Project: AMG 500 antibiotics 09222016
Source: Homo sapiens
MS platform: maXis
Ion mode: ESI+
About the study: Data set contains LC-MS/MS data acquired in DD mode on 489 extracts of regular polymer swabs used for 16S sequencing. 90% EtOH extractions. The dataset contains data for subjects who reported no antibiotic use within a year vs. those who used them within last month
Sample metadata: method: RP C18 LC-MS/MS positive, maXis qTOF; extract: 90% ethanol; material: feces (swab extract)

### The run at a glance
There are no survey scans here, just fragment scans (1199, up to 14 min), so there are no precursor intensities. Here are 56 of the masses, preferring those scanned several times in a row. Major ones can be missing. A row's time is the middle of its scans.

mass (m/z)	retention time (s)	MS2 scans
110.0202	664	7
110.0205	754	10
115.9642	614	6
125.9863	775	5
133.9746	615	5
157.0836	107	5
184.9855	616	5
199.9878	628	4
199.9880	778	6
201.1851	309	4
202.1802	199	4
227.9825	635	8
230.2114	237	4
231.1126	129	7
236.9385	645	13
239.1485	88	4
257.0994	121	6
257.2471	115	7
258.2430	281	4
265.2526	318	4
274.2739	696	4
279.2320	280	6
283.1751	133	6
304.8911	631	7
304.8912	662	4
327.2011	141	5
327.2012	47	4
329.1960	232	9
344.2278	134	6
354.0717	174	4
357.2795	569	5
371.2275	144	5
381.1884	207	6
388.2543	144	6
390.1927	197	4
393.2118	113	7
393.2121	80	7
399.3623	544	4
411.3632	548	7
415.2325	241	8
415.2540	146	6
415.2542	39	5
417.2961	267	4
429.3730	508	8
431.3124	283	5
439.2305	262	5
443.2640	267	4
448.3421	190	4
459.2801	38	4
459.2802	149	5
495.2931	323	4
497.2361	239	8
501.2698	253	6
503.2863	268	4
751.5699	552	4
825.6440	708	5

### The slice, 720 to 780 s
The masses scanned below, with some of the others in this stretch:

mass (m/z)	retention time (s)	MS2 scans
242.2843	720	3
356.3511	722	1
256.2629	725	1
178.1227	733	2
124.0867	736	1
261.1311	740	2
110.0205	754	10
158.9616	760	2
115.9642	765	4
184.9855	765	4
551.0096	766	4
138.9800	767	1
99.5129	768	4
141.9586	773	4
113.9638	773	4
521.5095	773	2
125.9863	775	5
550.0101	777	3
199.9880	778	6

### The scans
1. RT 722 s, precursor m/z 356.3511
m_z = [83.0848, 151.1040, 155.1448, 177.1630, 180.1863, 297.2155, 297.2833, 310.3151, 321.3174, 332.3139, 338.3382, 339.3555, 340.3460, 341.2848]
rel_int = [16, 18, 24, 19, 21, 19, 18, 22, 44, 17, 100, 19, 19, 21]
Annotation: Composition C22H46NO2+; not identified further. A better scan would help confirm this.

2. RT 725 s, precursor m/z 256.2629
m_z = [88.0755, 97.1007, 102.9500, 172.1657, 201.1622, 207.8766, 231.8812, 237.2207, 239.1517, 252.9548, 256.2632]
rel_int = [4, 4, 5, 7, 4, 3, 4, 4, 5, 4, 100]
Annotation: Composition C16H34NO+; not identified further. A better scan would help confirm this.

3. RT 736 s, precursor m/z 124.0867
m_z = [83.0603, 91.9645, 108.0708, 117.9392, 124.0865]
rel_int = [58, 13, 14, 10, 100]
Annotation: Composition C6H10N3+; not identified further. Estimated probability 0.98.
Peak assignments: m/z 124.0865 C6H10N3+ (precursor); m/z 83.0603 C4H7N2+ loss of C2H3N

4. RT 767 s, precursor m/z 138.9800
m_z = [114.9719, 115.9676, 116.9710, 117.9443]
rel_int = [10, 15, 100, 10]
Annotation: Likely inorganic or metal-containing ion. Estimated probability 0.65.

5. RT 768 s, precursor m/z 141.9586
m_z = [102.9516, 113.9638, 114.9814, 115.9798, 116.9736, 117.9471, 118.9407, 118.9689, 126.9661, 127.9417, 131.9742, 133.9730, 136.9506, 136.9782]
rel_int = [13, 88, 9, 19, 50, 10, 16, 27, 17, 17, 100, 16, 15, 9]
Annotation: Likely inorganic or metal-containing ion. Estimated probability 0.80.

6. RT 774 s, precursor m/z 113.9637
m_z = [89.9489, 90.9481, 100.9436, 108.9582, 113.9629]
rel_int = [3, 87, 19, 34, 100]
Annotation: Likely inorganic or metal-containing ion. Estimated probability 0.80.

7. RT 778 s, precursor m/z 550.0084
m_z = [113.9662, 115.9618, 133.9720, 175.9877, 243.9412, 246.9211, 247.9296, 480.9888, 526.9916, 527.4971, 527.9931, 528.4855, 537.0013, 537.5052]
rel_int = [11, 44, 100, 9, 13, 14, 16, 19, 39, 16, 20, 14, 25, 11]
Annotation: Likely inorganic or metal-containing ion. Estimated probability 0.65.

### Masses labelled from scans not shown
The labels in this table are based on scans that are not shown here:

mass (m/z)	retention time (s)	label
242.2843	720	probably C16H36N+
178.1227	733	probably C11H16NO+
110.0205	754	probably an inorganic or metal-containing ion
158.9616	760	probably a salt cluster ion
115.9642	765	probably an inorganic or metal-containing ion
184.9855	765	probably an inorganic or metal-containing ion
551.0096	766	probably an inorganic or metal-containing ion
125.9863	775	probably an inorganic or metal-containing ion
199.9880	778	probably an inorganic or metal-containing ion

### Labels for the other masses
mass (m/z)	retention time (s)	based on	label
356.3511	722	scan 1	probably C22H46NO2+
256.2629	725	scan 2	probably C16H34NO+
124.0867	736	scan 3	C6H10N3+
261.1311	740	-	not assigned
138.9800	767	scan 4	probably an inorganic or metal-containing ion
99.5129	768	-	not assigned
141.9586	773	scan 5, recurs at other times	probably an inorganic or metal-containing ion (perhaps background, or a peak's tail)
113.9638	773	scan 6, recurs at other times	probably an inorganic or metal-containing ion (perhaps background, or a peak's tail)
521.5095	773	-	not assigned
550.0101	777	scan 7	probably an inorganic or metal-containing ion